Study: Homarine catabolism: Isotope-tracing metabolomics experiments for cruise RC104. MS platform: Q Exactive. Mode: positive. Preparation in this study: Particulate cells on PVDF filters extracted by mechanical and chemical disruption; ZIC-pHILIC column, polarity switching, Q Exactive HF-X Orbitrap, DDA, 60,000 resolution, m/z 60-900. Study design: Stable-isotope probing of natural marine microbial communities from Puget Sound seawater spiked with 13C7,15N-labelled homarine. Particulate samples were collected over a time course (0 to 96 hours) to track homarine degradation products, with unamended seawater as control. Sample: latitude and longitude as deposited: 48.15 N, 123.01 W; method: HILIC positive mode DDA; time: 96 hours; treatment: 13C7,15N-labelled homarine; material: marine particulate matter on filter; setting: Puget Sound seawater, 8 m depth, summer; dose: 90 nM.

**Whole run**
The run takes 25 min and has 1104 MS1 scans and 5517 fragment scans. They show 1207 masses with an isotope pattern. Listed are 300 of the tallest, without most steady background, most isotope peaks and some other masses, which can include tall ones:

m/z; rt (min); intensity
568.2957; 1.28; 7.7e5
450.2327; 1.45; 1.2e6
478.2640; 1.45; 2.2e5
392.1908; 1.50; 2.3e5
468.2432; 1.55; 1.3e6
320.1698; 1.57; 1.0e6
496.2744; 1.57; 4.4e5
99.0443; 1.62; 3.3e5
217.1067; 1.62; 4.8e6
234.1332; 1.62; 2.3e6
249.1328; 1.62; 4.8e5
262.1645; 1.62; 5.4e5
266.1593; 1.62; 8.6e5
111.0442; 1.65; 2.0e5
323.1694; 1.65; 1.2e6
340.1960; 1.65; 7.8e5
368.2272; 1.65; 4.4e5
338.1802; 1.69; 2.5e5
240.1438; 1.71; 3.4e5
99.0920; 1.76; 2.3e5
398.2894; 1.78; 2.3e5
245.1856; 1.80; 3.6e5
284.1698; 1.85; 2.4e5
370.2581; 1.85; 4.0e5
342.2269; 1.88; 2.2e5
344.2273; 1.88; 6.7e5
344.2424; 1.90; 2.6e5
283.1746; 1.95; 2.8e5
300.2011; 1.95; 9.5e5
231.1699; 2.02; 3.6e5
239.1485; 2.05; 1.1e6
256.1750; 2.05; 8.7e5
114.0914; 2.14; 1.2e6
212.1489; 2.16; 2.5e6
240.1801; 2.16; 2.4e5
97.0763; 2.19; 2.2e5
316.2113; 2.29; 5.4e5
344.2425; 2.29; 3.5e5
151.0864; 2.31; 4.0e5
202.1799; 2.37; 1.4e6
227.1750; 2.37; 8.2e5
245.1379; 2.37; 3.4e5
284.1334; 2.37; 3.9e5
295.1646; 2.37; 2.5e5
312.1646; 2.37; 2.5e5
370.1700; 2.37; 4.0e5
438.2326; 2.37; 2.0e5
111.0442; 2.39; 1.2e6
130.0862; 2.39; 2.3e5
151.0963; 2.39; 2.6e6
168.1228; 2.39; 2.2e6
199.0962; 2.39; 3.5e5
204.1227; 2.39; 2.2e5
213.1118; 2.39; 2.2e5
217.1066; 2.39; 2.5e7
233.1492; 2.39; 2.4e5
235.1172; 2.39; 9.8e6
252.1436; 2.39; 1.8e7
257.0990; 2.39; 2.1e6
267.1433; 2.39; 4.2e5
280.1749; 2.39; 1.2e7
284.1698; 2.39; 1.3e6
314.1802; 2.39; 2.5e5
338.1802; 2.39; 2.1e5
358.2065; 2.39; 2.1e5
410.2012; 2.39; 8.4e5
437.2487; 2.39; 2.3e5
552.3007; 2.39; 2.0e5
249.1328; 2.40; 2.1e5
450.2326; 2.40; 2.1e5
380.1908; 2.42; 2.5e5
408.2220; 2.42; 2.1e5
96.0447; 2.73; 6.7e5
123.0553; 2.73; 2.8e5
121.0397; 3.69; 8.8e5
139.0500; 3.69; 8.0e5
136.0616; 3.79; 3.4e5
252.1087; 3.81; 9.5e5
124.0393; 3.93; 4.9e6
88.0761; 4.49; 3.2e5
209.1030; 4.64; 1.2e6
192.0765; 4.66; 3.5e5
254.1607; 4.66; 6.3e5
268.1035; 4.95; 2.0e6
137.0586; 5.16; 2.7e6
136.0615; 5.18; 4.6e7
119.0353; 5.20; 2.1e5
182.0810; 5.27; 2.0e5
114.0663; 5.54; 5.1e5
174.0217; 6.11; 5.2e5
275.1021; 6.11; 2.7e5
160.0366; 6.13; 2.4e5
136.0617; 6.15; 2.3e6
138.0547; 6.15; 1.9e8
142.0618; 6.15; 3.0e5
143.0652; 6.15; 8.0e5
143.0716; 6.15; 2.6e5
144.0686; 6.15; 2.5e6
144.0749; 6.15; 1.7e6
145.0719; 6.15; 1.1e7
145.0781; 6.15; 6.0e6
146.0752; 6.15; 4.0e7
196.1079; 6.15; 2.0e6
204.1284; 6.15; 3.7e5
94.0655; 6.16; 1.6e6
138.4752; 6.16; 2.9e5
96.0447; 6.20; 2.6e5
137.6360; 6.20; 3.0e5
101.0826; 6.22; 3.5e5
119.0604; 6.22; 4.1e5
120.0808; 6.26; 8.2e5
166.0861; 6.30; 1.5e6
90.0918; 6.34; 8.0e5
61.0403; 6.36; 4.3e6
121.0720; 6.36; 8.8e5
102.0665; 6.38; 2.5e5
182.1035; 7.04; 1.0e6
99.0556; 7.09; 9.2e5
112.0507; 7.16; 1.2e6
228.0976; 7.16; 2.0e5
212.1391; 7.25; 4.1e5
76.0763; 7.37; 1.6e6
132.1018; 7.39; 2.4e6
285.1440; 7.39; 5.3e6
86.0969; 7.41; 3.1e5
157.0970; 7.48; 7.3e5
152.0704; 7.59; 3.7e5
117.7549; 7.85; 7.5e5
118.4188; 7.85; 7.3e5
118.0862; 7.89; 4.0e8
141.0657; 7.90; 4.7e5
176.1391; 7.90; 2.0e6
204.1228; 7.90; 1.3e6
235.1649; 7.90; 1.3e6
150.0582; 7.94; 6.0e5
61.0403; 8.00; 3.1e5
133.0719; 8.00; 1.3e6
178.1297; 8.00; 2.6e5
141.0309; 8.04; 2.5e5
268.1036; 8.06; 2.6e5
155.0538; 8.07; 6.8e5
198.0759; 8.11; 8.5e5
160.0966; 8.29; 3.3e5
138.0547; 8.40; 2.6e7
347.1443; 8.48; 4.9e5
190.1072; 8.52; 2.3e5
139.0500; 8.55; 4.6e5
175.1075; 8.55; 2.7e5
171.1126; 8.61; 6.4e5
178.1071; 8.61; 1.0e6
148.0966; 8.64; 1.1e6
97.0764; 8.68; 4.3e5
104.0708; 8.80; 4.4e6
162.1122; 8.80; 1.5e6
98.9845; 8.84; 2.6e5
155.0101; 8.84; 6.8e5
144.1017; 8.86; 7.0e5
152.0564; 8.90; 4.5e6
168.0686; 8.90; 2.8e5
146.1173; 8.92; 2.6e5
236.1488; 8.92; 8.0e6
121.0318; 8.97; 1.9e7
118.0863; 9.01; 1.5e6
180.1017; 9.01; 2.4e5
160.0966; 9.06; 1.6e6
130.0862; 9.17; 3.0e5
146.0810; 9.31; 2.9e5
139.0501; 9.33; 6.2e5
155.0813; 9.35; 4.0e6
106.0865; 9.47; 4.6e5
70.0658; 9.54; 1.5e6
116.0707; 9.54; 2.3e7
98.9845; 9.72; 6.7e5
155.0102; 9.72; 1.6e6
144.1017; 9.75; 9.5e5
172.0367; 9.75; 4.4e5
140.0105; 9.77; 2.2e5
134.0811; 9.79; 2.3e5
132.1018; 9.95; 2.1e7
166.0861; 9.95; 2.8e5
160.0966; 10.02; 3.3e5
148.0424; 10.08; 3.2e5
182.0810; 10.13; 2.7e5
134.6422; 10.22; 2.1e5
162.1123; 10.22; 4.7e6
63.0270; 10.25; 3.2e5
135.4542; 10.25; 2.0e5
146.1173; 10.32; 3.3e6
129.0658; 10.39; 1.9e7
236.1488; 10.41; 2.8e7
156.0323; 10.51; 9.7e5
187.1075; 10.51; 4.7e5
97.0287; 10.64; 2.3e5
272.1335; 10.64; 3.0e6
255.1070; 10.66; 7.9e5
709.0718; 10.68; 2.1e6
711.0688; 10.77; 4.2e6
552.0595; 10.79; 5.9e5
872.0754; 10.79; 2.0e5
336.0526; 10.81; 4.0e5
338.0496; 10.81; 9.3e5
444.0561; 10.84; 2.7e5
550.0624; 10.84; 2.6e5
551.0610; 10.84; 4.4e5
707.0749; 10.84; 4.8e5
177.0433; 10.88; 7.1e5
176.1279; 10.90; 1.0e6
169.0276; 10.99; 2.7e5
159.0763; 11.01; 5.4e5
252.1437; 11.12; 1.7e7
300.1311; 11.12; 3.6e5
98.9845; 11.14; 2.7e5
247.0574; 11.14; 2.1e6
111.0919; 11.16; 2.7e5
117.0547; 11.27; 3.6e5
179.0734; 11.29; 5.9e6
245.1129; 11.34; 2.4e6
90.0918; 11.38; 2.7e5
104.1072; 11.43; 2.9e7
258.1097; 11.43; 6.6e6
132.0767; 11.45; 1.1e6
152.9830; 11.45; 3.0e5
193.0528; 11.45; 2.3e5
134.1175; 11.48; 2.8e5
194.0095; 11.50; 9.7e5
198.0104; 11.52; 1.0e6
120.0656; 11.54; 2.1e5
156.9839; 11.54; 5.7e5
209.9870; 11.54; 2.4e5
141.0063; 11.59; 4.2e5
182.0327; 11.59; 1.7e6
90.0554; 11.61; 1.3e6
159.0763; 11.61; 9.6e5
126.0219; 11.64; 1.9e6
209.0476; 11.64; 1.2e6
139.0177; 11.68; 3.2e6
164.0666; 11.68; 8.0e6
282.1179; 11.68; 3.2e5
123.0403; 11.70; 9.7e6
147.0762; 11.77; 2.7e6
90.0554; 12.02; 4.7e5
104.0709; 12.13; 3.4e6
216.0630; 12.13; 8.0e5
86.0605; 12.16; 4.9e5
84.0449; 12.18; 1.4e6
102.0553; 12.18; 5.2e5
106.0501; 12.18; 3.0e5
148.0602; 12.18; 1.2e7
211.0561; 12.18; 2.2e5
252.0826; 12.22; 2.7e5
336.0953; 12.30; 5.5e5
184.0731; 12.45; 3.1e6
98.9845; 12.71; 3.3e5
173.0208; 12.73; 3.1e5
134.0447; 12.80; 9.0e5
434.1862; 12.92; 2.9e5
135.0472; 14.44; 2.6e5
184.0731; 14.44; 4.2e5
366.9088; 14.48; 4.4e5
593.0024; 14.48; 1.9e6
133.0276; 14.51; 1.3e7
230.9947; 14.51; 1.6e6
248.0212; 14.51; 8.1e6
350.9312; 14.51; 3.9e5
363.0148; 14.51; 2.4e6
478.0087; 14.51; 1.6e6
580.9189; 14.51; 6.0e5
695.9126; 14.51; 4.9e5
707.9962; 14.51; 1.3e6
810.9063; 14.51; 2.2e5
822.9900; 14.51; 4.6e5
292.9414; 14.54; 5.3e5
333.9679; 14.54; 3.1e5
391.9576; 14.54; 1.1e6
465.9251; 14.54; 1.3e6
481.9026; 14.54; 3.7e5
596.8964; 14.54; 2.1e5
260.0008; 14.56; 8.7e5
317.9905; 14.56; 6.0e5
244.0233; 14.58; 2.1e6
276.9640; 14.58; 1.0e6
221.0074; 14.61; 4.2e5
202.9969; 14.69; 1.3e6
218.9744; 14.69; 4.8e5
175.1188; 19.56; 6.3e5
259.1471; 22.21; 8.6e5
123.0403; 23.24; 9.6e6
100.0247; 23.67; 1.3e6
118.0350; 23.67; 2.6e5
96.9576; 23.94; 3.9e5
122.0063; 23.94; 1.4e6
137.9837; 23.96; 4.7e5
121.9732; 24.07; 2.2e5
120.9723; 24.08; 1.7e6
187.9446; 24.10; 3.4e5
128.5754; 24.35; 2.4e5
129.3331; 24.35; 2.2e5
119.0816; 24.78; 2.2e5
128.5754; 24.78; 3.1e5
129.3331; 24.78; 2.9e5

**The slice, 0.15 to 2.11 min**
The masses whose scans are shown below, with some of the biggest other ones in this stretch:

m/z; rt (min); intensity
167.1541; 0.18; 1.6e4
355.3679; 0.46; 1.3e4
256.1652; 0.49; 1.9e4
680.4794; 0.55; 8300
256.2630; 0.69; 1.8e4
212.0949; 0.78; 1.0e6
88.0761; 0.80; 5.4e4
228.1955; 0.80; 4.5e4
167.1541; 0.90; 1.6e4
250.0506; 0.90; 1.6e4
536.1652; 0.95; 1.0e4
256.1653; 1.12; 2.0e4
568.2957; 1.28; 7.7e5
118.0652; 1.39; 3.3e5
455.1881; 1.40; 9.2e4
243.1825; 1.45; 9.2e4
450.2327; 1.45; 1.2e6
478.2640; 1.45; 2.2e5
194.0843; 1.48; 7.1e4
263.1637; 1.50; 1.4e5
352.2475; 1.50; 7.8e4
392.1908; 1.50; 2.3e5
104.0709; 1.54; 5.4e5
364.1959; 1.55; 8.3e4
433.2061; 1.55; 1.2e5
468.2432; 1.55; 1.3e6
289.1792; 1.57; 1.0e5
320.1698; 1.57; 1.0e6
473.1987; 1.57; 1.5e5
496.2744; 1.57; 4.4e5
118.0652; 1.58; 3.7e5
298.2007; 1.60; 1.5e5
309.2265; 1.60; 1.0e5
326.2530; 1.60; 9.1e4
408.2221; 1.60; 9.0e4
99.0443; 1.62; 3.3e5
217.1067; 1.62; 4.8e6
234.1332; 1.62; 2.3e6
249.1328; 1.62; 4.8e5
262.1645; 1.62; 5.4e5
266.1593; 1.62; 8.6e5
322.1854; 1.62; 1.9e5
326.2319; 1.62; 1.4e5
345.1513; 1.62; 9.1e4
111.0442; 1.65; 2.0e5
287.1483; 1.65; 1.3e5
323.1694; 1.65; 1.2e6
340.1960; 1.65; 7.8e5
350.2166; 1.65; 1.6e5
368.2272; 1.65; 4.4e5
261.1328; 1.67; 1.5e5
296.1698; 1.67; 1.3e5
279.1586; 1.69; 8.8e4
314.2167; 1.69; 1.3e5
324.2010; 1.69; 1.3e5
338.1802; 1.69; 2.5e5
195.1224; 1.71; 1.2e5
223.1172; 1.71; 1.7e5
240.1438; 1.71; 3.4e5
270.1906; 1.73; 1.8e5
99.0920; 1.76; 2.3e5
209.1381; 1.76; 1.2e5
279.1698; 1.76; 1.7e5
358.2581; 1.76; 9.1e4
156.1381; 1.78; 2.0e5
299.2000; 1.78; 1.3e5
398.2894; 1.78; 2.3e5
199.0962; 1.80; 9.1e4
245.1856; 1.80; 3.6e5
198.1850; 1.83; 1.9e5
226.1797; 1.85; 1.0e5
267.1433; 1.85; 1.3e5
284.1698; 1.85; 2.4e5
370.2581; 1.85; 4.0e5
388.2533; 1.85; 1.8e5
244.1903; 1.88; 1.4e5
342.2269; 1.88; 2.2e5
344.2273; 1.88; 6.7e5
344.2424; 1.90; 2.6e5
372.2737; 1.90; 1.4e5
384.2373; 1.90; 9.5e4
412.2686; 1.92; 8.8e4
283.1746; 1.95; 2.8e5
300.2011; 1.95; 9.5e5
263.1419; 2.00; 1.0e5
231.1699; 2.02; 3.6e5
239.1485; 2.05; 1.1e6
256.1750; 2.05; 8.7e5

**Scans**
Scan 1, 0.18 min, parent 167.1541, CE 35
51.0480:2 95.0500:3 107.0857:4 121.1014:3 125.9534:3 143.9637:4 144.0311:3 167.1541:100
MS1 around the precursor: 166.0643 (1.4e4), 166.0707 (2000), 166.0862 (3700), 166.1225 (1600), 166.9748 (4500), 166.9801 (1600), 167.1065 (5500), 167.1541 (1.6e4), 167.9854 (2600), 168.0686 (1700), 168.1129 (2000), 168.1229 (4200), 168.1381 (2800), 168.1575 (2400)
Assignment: Ion formula probably C10H19N2+.

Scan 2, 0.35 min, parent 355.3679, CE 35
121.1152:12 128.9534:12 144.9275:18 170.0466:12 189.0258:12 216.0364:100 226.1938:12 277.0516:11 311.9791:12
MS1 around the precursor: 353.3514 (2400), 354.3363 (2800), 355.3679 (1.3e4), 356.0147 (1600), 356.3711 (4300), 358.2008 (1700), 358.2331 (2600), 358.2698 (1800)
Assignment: The ion is C22H47N2O+. Another ion of the same compound would help confirm this. Much of the strong signal is not assigned to this ion.

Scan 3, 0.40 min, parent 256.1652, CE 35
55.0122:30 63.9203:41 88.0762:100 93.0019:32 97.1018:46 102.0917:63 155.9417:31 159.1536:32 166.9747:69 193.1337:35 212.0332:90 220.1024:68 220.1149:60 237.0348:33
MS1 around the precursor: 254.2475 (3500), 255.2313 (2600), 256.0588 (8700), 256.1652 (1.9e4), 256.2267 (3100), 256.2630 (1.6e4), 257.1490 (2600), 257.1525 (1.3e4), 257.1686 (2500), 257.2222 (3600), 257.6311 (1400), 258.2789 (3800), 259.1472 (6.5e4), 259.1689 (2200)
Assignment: Ion formula probably C12H22N3O3+. A better scan would help confirm this. The spectrum may be mixed.

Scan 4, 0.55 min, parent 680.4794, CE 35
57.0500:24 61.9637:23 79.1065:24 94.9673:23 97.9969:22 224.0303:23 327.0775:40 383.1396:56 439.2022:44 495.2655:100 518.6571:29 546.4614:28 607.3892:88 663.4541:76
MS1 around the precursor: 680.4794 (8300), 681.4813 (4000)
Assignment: [M+NH4]+ of C42H63O4P; probably Tris(2,4-di-tert-butylphenyl)phosphate, CC(C)(C)c1ccc(OP(=O)(Oc2ccc(C(C)(C)C)cc2C(C)(C)C)Oc2ccc(C(C)(C)C)cc2C(C)(C)C)c(C(C)(C)C)c1 or a near isomer.

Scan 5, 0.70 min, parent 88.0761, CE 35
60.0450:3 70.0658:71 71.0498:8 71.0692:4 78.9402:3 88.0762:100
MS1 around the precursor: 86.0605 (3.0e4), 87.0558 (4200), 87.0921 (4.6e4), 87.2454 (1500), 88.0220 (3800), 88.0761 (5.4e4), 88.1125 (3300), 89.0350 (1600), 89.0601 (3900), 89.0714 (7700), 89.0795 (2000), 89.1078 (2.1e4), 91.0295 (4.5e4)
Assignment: Mass differences fit NH3 to 71.0498, H2O to 70.0658. Low-mass fragments fit 71.0498 C4H7O+, 70.0658 C4H8N+.

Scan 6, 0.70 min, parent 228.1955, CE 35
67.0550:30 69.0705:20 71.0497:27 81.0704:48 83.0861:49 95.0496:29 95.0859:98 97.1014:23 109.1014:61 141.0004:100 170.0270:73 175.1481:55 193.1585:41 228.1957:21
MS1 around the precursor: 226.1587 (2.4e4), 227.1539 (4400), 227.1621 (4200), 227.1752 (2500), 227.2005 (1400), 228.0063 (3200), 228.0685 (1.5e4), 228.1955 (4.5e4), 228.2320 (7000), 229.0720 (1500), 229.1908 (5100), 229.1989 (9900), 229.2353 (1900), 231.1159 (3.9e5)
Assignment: The ion is C13H26NO2+. Estimated probability 1.00.
Peaks: 228.1957 C13H26NO2+ (precursor); 193.1585 C13H21O+; 175.1481 C13H19+; 109.1014 C8H13+; 97.1014 C7H13+; 95.0859 C7H11+; 95.0496 C6H7O+; 83.0861 C6H11+; 81.0704 C6H9+; 71.0497 C4H7O+; 69.0705 C5H9+; 67.0550 C5H7+

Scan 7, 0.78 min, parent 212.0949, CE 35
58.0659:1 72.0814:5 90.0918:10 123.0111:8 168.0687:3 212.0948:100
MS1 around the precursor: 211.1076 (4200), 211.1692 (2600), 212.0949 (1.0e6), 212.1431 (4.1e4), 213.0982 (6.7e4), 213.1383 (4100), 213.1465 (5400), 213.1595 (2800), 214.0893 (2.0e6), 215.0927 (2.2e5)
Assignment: The ion is C7H18NO4S+. Estimated probability 1.00. Likely class: Organic sulfonic acids and derivatives.
Peaks: 212.0948 C7H18NO4S+ (precursor); 168.0687 C5H14NO3S+; 123.0111 C3H7O3S+; 90.0918 C4H12NO+; 72.0814 C4H10N+; 58.0659 C3H8N+

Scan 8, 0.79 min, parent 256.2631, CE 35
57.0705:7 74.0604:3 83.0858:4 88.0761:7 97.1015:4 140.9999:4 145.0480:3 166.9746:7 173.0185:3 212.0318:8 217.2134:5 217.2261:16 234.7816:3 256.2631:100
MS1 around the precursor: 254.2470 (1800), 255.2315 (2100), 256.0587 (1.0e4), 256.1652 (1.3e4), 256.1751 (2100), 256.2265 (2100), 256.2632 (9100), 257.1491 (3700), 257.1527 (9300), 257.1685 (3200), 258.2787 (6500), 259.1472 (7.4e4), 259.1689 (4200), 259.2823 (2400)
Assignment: The ion is C16H34NO+. A better scan would help confirm this. The spectrum may be mixed.

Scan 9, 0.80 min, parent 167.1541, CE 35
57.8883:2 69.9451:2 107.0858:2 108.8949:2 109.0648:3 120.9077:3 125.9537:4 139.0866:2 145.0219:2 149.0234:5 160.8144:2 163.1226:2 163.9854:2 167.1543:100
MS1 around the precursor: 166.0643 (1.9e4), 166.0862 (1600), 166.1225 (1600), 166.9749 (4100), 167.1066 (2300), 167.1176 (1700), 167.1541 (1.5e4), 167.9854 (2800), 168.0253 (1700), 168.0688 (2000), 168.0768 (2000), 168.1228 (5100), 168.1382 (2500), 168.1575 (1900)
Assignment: Ion formula probably C10H19N2+. A better scan would help confirm this.

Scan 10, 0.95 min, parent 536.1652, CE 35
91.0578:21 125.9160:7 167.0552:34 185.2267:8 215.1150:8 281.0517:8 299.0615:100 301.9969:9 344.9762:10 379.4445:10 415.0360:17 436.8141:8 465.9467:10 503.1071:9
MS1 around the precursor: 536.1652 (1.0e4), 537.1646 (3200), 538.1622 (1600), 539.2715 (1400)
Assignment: Reads as siloxane background ion. Estimated probability 0.95.

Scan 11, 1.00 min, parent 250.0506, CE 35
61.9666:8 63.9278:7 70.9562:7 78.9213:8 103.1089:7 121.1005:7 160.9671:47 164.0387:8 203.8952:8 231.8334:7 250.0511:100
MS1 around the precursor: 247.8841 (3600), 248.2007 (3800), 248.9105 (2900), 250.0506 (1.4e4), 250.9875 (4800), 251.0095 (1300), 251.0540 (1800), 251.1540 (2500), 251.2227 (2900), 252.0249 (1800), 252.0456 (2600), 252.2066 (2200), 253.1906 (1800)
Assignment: Reads as inorganic or metal-containing ion. Estimated probability 0.65.

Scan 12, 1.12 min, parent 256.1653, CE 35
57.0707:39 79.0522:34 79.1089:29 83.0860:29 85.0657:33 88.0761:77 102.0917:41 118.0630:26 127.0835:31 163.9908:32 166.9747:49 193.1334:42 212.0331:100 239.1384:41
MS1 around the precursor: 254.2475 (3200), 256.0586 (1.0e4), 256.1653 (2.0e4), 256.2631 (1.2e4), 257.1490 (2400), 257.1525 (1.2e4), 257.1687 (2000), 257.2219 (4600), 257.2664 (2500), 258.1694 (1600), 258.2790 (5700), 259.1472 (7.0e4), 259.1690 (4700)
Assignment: Ion formula probably C12H22N3O3+. The spectrum may be mixed.

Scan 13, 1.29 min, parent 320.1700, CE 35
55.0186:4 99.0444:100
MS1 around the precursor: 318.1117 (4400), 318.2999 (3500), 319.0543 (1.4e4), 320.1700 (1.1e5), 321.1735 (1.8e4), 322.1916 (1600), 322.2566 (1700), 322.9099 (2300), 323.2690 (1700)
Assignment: Likely Tetraethylene glycol diacrylate, C=CC(=O)OCCOCCOCCOCCOC(=O)C=C (C14H22O7, [M+NH4]+). Estimated probability 0.74.
Peaks: 99.0444 C5H7O2+ (piece *CCOC(=O)C=C); 55.0186 C3H3O+
Ranked candidates for C14H22O7 [M+NH4]+: Tetraethylene glycol diacrylate, C=CC(=O)OCCOCCOCCOCCOC(=O)C=C (0.74); other (0.26)

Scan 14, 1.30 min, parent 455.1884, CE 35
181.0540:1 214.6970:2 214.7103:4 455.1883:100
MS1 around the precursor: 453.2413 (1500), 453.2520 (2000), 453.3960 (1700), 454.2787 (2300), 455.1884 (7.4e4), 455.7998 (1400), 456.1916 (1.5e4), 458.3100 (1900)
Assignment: The ion is C20H32NaO10+. Another ion of the same compound would help confirm this.

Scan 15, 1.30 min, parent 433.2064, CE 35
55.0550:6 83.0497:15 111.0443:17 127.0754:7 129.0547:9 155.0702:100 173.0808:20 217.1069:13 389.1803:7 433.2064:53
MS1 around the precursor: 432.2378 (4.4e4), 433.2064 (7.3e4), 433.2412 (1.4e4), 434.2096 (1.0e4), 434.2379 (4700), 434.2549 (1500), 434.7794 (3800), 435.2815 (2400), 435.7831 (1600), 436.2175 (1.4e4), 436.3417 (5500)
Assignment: Tentatively 1,4,7,14,17,20-hexaoxacyclohexacosane-8,13,21,26-tetrone, O=C1CCCCC(=O)OCCOCCOC(=O)CCCCC(=O)OCCOCCO1 (C20H32O10, [M+H]+). Estimated probability 0.66. Likely class: Carboxylic acids and derivatives.
Peaks: 433.2064 C20H33O10+ (precursor); 389.1803 C18H29O9+; 217.1069 C10H17O5+; 173.0808 C8H13O4+; 155.0702 C8H11O3+; 129.0547 C6H9O3+; 127.0754 C7H11O2+; 111.0443 C6H7O2+; 83.0497 C5H7O+; 55.0550 C4H7+
Ranked candidates for C20H32O10 [M+H]+: 1,4,7,14,17,20-hexaoxacyclohexacosane-8,13,21,26-tetrone, O=C1CCCCC(=O)OCCOCCOC(=O)CCCCC(=O)OCCOCCO1 (0.66); other (0.34)

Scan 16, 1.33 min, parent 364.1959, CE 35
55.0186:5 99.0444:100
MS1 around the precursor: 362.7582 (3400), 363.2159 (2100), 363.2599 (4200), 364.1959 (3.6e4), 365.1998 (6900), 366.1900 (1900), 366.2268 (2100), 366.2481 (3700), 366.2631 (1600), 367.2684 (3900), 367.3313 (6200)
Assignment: Likely C=CC(=O)OCCOCCOCCOCCOCCOC(=O)C=C (C16H26O8, [M+NH4]+). Estimated probability 0.74. Likely class: Carboxylic acids and derivatives.
Peaks: 99.0444 C5H7O2+ (piece *CCOC(=O)C=C); 55.0186 C3H3O+
Ranked candidates for C16H26O8 [M+NH4]+: C=CC(=O)OCCOCCOCCOCCOCCOC(=O)C=C (0.74); other (0.26)

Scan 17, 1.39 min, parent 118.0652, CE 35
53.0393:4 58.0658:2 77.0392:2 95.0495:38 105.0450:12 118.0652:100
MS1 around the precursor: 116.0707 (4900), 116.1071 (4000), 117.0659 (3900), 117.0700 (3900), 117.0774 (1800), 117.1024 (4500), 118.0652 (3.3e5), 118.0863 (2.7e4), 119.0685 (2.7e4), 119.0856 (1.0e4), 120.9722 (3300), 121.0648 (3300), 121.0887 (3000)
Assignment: Ion formula probably C8H8N+.

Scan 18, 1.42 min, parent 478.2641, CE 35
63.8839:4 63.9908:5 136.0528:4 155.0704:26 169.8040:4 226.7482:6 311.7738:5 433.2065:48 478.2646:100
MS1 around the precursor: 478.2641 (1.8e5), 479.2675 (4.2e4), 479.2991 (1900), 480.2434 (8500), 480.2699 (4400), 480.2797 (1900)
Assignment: Tentative formulas, best first: C22H40NO10+, score 0.72. Assuming C22H40NO10+: assigned product ions: 433.2065 C20H33O10+, 155.0704 C8H11O3+.

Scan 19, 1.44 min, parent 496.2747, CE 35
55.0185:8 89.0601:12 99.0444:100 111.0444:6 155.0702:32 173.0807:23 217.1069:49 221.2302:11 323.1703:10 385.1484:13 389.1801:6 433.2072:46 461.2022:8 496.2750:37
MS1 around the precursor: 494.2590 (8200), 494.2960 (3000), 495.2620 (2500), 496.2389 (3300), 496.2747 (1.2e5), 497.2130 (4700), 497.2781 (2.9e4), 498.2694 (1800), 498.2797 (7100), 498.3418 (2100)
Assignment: Ion formula probably C22H42NO11+. Estimated probability 0.53.
Peaks: 496.2750 C22H42NO11+ (precursor); 433.2072 C20H33O10+; 323.1703 C14H27O8+; 217.1069 C10H17O5+; 173.0807 C8H13O4+; 155.0702 C8H11O3+; 111.0444 C6H7O2+; 99.0444 C5H7O2+; 89.0601 C4H9O2+; 55.0185 C3H3O+

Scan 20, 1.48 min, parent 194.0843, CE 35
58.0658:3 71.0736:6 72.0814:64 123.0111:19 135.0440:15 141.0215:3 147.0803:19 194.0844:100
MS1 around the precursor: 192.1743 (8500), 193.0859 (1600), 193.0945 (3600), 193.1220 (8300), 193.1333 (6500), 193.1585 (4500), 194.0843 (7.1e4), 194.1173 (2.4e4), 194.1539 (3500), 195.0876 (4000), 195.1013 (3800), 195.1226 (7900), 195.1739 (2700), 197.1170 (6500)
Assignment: Ion formula probably C7H16NO3S+. Estimated probability 0.77.
Peaks: 194.0844 C7H16NO3S+ (precursor); 123.0111 C3H7O3S+; 72.0814 C4H10N+; 58.0658 C3H8N+

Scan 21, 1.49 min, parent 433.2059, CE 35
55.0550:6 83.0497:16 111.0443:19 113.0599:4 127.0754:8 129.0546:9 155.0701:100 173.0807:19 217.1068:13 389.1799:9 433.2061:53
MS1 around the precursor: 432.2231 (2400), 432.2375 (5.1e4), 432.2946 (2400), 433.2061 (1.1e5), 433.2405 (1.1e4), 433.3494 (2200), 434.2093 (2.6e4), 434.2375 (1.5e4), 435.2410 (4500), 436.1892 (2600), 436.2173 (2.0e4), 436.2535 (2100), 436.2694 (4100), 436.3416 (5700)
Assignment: Elutes with scan 19, whose fragments include this mass, so it may be a piece broken off in the ion source. Without that clue: Tentatively 1,4,7,14,17,20-hexaoxacyclohexacosane-8,13,21,26-tetrone, O=C1CCCCC(=O)OCCOCCOC(=O)CCCCC(=O)OCCOCCO1 (C20H32O10, [M+H]+). Estimated probability 0.66. Likely class: Carboxylic acids and derivatives.
Peaks: 433.2061 C20H33O10+ (precursor); 217.1068 C10H17O5+; 173.0807 C8H13O4+; 155.0701 C8H11O3+; 129.0546 C6H9O3+; 127.0754 C7H11O2+; 113.0599 C6H9O2+; 111.0443 C6H7O2+; 83.0497 C5H7O+; 55.0550 C4H7+
Ranked candidates for C20H32O10 [M+H]+: 1,4,7,14,17,20-hexaoxacyclohexacosane-8,13,21,26-tetrone, O=C1CCCCC(=O)OCCOCCOC(=O)CCCCC(=O)OCCOCCO1 (0.66); other (0.34)

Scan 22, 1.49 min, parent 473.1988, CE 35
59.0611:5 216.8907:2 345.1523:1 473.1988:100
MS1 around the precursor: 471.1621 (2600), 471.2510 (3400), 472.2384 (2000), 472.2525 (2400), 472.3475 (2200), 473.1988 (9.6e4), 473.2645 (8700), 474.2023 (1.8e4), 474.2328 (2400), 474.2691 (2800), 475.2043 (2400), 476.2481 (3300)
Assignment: The ion is C20H34NaO11+. Another ion of the same compound would help confirm this.

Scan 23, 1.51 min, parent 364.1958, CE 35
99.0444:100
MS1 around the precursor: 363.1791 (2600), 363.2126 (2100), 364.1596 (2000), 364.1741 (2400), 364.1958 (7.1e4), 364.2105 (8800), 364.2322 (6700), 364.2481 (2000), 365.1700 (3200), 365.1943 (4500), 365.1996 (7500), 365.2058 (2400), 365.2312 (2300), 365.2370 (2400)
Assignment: Likely C=CC(=O)OCCOCCOCCOCCOCCOC(=O)C=C (C16H26O8, [M+NH4]+). Estimated probability 0.77. Likely class: Carboxylic acids and derivatives.
Peaks: 99.0444 C5H7O2+ (piece *CCOC(=O)C=C)
Ranked candidates for C16H26O8 [M+NH4]+: C=CC(=O)OCCOCCOCCOCCOCCOC(=O)C=C (0.77); other (0.23)

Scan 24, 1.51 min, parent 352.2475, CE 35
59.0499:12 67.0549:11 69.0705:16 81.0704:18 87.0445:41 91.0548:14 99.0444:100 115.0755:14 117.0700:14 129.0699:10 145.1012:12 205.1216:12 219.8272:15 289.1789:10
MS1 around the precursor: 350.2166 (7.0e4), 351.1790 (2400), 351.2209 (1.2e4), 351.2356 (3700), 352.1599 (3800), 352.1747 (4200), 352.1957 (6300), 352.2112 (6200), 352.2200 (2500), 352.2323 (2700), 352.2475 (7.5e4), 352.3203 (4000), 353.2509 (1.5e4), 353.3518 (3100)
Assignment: Likely formula C20H30O4 ([M+NH4]+, ion C20H34NO4+). Estimated probability 0.75.
Peaks: 145.1012 C11H13+; 129.0699 C10H9+; 117.0700 C9H9+; 115.0755 C6H11O2+; 99.0444 C5H7O2+; 91.0548 C7H7+; 87.0445 C4H7O2+; 81.0704 C6H9+; 69.0705 C5H9+; 67.0549 C5H7+; 59.0499 C3H7O+

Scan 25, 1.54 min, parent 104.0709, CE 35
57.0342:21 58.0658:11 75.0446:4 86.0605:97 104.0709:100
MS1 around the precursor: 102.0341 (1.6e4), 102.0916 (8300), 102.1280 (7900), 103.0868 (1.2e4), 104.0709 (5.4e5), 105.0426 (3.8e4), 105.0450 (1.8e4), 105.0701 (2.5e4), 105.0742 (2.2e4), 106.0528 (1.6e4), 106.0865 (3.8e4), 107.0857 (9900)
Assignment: Likely 3-aminoisobutanoic acid, CC(CN)C(=O)O (C4H9NO2, [M+H]+). Estimated probability 0.80.
Peaks: 104.0709 C4H10NO2+ (precursor); 86.0605 C4H8NO+; 75.0446 C3H7O2+; 58.0658 C3H8N+; 57.0342 C3H5O+
Ranked candidates for C4H9NO2 [M+H]+: 3-aminoisobutanoic acid, CC(CN)C(=O)O (0.80); other (0.20)

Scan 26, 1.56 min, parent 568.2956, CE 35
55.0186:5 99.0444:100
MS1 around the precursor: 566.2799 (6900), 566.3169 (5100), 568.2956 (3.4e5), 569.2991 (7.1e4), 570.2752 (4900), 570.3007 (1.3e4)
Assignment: Likely formula C25H42O13 ([M+NH4]+, ion C25H46NO13+). Estimated probability 0.86.
Peaks: 99.0444 C5H7O2+; 55.0186 C3H3O+

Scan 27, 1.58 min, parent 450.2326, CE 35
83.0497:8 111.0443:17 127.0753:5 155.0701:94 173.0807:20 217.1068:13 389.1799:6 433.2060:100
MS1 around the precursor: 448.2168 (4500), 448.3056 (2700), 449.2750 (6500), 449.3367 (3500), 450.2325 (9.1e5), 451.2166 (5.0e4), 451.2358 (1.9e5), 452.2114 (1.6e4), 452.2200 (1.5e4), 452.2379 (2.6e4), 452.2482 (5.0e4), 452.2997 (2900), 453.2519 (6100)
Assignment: This mass peaks at the same time as that of scan 15, and the two masses fit one molecule, C20H32O10, as [M+H]+ there and [M+NH4]+ here. That would make the ion C20H36NO10+.
Peaks: 217.1068 C10H17O5+; 173.0807 C8H13O4+; 155.0701 C8H11O3+; 127.0753 C7H11O2+; 111.0443 C6H7O2+; 83.0497 C5H7O+

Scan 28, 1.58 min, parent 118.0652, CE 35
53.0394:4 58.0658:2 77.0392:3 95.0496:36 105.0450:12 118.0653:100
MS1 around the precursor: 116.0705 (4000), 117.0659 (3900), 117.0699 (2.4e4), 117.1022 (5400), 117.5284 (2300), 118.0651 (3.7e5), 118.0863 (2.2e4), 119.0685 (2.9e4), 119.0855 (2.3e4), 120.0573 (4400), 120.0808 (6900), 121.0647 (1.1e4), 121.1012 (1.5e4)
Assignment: Ion formula probably C8H8N+.

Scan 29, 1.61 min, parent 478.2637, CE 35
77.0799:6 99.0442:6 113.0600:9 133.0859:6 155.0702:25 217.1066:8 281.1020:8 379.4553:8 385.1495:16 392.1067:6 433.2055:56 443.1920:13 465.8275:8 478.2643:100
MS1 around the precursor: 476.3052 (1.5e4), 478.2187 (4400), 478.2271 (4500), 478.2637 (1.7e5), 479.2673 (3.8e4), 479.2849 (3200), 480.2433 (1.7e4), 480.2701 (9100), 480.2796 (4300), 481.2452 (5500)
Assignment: Ion formula probably C22H40NO10+. Another ion of the same compound would help confirm this.

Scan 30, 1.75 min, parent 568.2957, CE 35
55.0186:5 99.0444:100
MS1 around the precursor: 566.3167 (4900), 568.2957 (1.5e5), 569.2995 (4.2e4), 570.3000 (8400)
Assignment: Likely formula C25H42O13 ([M+NH4]+, ion C25H46NO13+). Estimated probability 0.86.
Peaks: 99.0444 C5H7O2+; 55.0186 C3H3O+

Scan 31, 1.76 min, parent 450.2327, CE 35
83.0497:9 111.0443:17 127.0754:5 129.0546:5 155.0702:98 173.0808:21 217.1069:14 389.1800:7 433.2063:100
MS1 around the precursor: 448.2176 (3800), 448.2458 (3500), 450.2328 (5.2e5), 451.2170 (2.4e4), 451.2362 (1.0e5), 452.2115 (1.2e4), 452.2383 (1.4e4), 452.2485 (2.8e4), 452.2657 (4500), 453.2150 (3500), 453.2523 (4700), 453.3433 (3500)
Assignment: This mass peaks at the same time as that of scan 15, and together they fit one molecule, C20H32O10, as [M+H]+ there and [M+NH4]+ here. Likely 1,4,7,14,17,20-hexaoxacyclohexacosane-8,13,21,26-tetrone, O=C1CCCCC(=O)OCCOCCOC(=O)CCCCC(=O)OCCOCCO1 (C20H32O10, [M+NH4]+). Estimated probability 0.73. Likely class: Carboxylic acids and derivatives.
Peaks: 433.2063 C20H33O10+; 217.1069 C10H17O5+; 173.0808 C8H13O4+; 155.0702 C8H11O3+; 129.0546 C6H9O3+; 127.0754 C7H11O2+; 111.0443 C6H7O2+; 83.0497 C5H7O+
Ranked candidates for C20H32O10 [M+NH4]+: 1,4,7,14,17,20-hexaoxacyclohexacosane-8,13,21,26-tetrone, O=C1CCCCC(=O)OCCOCCOC(=O)CCCCC(=O)OCCOCCO1 (0.73); other (0.27)

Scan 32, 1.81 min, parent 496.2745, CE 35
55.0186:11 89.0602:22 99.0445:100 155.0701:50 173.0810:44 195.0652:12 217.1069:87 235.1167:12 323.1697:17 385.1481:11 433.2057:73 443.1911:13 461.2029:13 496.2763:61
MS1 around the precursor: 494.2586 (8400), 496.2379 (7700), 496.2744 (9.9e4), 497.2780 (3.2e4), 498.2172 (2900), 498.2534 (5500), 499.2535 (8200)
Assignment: Ion formula probably C22H42NO11+. Estimated probability 0.53.
Peaks: 496.2763 C22H42NO11+ (precursor); 323.1697 C14H27O8+; 217.1069 C10H17O5+; 195.0652 C10H11O4+; 173.0810 C8H13O4+; 155.0701 C8H11O3+; 99.0445 C5H7O2+; 89.0602 C4H9O2+; 55.0186 C3H3O+

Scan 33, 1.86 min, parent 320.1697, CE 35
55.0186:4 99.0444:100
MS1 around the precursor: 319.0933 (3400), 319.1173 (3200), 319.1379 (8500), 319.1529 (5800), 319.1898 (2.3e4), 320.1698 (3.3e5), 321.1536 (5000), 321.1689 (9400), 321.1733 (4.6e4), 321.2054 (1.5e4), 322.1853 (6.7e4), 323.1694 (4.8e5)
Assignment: The ion is C14H26NO7+. Estimated probability 0.99.
Peaks: 99.0444 C5H7O2+; 55.0186 C3H3O+

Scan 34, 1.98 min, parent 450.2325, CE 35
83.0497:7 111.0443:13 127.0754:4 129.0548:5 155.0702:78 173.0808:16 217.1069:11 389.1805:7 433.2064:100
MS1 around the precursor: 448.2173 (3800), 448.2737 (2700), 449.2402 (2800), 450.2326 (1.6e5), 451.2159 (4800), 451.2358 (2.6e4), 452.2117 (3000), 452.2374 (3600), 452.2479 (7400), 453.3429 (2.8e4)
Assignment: This mass peaks at the same time as that of scan 15, and the two masses fit one molecule, C20H32O10, as [M+H]+ there and [M+NH4]+ here. Likely 1,4,7,14,17,20-hexaoxacyclohexacosane-8,13,21,26-tetrone, O=C1CCCCC(=O)OCCOCCOC(=O)CCCCC(=O)OCCOCCO1 (C20H32O10, [M+NH4]+). Estimated probability 0.73. Likely class: Carboxylic acids and derivatives.
Peaks: 433.2064 C20H33O10+; 389.1805 C18H29O9+; 217.1069 C10H17O5+; 173.0808 C8H13O4+; 155.0702 C8H11O3+; 129.0548 C6H9O3+; 127.0754 C7H11O2+; 111.0443 C6H7O2+; 83.0497 C5H7O+
Ranked candidates for C20H32O10 [M+NH4]+: 1,4,7,14,17,20-hexaoxacyclohexacosane-8,13,21,26-tetrone, O=C1CCCCC(=O)OCCOCCOC(=O)CCCCC(=O)OCCOCCO1 (0.73); other (0.27)

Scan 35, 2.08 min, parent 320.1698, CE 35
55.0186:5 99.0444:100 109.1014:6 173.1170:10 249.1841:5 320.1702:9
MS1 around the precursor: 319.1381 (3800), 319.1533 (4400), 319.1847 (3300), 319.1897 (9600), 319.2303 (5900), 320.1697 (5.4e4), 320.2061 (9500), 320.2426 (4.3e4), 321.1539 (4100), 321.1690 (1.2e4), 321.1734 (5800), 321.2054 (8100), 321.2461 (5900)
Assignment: Likely Tetraethylene glycol diacrylate, C=CC(=O)OCCOCCOCCOCCOC(=O)C=C (C14H22O7, [M+NH4]+). Estimated probability 0.70. The spectrum may be mixed.
Peaks: 320.1702 C14H26NO7+ (precursor); 173.1170 C9H17O3+; 109.1014 C8H13+; 99.0444 C5H7O2+ (piece *CCOC(=O)C=C); 55.0186 C3H3O+
Ranked candidates for C14H22O7 [M+NH4]+: Tetraethylene glycol diacrylate, C=CC(=O)OCCOCCOCCOCCOC(=O)C=C (0.70); other (0.30)

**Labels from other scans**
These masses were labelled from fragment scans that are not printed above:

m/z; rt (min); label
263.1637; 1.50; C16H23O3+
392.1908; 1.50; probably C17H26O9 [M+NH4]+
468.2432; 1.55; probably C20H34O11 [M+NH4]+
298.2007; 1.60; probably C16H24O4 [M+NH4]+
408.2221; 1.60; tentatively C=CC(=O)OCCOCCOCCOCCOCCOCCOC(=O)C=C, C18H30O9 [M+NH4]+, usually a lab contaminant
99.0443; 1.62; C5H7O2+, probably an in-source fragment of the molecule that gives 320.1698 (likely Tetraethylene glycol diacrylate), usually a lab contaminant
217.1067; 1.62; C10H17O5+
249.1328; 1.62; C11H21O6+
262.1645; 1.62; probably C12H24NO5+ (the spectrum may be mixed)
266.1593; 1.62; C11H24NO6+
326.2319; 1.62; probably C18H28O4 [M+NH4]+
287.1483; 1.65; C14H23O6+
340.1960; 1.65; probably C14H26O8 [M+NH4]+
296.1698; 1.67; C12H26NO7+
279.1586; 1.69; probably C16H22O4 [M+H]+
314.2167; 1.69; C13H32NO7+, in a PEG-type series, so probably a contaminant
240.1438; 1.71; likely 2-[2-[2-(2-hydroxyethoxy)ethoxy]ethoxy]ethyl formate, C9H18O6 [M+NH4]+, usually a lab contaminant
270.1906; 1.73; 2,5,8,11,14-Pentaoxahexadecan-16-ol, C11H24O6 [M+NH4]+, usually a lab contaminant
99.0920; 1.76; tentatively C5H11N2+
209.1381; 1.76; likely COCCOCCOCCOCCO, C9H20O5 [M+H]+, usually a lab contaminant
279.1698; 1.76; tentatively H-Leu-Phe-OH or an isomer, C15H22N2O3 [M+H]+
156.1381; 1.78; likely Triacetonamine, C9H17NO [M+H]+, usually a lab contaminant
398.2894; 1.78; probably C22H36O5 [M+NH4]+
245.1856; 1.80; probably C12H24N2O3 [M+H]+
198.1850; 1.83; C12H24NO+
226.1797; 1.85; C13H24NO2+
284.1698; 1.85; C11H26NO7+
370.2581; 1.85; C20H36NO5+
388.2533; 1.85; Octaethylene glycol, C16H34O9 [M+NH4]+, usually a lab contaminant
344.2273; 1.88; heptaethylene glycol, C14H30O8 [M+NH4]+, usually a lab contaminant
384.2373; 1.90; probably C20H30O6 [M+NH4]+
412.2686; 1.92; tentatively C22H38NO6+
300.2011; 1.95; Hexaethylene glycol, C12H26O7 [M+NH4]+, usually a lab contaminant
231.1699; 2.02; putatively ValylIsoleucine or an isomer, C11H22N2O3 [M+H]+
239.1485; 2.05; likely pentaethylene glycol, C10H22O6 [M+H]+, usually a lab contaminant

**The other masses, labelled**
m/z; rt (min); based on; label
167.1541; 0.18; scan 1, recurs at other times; tentatively C10H19N2+ (perhaps background, or a peak's tail)
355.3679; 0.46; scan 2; probably C22H47N2O+ (the spectrum may be mixed)
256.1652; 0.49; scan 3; tentatively C12H22N3O3+ (the spectrum may be mixed)
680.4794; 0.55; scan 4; likely Tris(2,4-di-tert-butylphenyl)phosphate or an isomer, C42H63O4P [M+NH4]+, usually a lab contaminant
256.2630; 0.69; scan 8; probably C16H34NO+ (the spectrum may be mixed)
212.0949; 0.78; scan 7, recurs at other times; C7H18NO4S+ (perhaps background, or a peak's tail)
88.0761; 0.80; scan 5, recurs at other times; unlabelled (perhaps background, or a peak's tail)
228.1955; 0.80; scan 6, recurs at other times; C13H26NO2+ (perhaps background, or a peak's tail)
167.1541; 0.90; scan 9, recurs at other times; tentatively C10H19N2+ (perhaps background, or a peak's tail)
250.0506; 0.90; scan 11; probably an inorganic or metal-containing ion
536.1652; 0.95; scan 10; probably a siloxane background ion
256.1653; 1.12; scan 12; tentatively C12H22N3O3+ (the spectrum may be mixed)
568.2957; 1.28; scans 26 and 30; probably C25H42O13 [M+NH4]+
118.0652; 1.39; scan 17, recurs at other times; tentatively C8H8N+ (perhaps background, or a peak's tail)
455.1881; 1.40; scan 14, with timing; probably [M+Na]+ of the molecule that gives 450.2327 (C20H32O10), usually a lab contaminant
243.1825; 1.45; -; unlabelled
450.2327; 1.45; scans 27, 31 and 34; likely 1,4,7,14,17,20-hexaoxacyclohexacosane-8,13,21,26-tetrone, C20H32O10 [M+NH4]+, usually a lab contaminant
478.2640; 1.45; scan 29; tentatively C22H40NO10+
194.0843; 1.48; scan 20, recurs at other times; tentatively C7H16NO3S+ (perhaps background, or a peak's tail)
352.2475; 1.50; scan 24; probably C20H30O4 [M+NH4]+
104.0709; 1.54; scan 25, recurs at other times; likely 3-aminoisobutanoic acid, C4H9NO2 [M+H]+ (perhaps background, or a peak's tail)
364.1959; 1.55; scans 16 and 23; likely C=CC(=O)OCCOCCOCCOCCOCCOC(=O)C=C, C16H26O8 [M+NH4]+, usually a lab contaminant
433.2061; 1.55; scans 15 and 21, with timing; probably [M+H]+ of the molecule that gives 450.2327 (C20H32O10), usually a lab contaminant
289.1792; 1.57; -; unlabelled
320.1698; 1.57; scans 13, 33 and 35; likely Tetraethylene glycol diacrylate, C14H22O7 [M+NH4]+, usually a lab contaminant
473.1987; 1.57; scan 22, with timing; probably [M+Na]+ of the molecule that gives 468.2432 (C20H34O11)
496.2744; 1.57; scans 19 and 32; tentatively C22H42NO11+, in a PEG-type series, so probably a contaminant
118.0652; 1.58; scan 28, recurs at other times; tentatively C8H8N+ (perhaps background, or a peak's tail)
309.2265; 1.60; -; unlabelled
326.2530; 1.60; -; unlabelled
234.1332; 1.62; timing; probably [M+NH4]+ of the molecule that gives 217.1067 (C10H16O5)
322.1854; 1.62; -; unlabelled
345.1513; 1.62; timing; probably [M+Na]+ of the molecule that gives 340.1960 (C14H26O8)
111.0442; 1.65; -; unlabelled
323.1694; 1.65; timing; probably [M+H]+ of the molecule that gives 340.1960 (C14H26O8)
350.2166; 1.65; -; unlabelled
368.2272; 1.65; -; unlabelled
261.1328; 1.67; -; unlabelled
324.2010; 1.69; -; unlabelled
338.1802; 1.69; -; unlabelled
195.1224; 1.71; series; probably an ethoxylated polymer, in a series 44.026 Da apart in neutral mass
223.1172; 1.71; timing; probably [M+H]+ of the molecule that gives 240.1438 (C9H18O6), usually a lab contaminant
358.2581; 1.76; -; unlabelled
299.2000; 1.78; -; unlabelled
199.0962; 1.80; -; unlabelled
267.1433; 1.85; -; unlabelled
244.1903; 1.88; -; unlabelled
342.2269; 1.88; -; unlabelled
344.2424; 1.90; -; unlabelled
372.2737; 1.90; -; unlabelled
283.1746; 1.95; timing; probably [M+H]+ of the molecule that gives 300.2011 (Hexaethylene glycol), usually a lab contaminant
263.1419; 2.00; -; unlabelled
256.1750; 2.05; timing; probably [M+NH4]+ of the molecule that gives 239.1485 (likely pentaethylene glycol), usually a lab contaminant

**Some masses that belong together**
- At 1.45 min, 3 masses probably come from one molecule, likely 1,4,7,14,17,20-hexaoxacyclohexacosane-8,13,21,26-tetrone (C20H32O10), usually a lab contaminant: 450.2327 [M+NH4]+, 433.2061 [M+H]+ and 455.1881 [M+Na]+.
- At 1.55 min, 2 masses probably come from one molecule, C20H34O11: 468.2432 [M+NH4]+ and 473.1987 [M+Na]+.
- At 1.57 min, 2 masses probably come from one molecule, likely Tetraethylene glycol diacrylate (C14H22O7), usually a lab contaminant: 320.1698 [M+NH4]+ and 99.0443 fragment.
- At 1.62 min, 2 masses probably come from one molecule, C10H16O5: 217.1067 [M+H]+ and 234.1332 [M+NH4]+.
- At 1.65 min, 3 masses probably come from one molecule, C14H26O8: 340.1960 [M+NH4]+, 323.1694 [M+H]+ and 345.1513 [M+Na]+.
- At 1.71 min, 2 masses probably come from one molecule, likely 2-[2-[2-(2-hydroxyethoxy)ethoxy]ethoxy]ethyl formate (C9H18O6), usually a lab contaminant: 240.1438 [M+NH4]+ and 223.1172 [M+H]+.
- At 1.95 min, 2 masses probably come from one molecule, Hexaethylene glycol (C12H26O7), usually a lab contaminant: 300.2011 [M+NH4]+ and 283.1746 [M+H]+.
- At 2.05 min, 2 masses probably come from one molecule, likely pentaethylene glycol (C10H22O6), usually a lab contaminant: 239.1485 [M+H]+ and 256.1750 [M+NH4]+.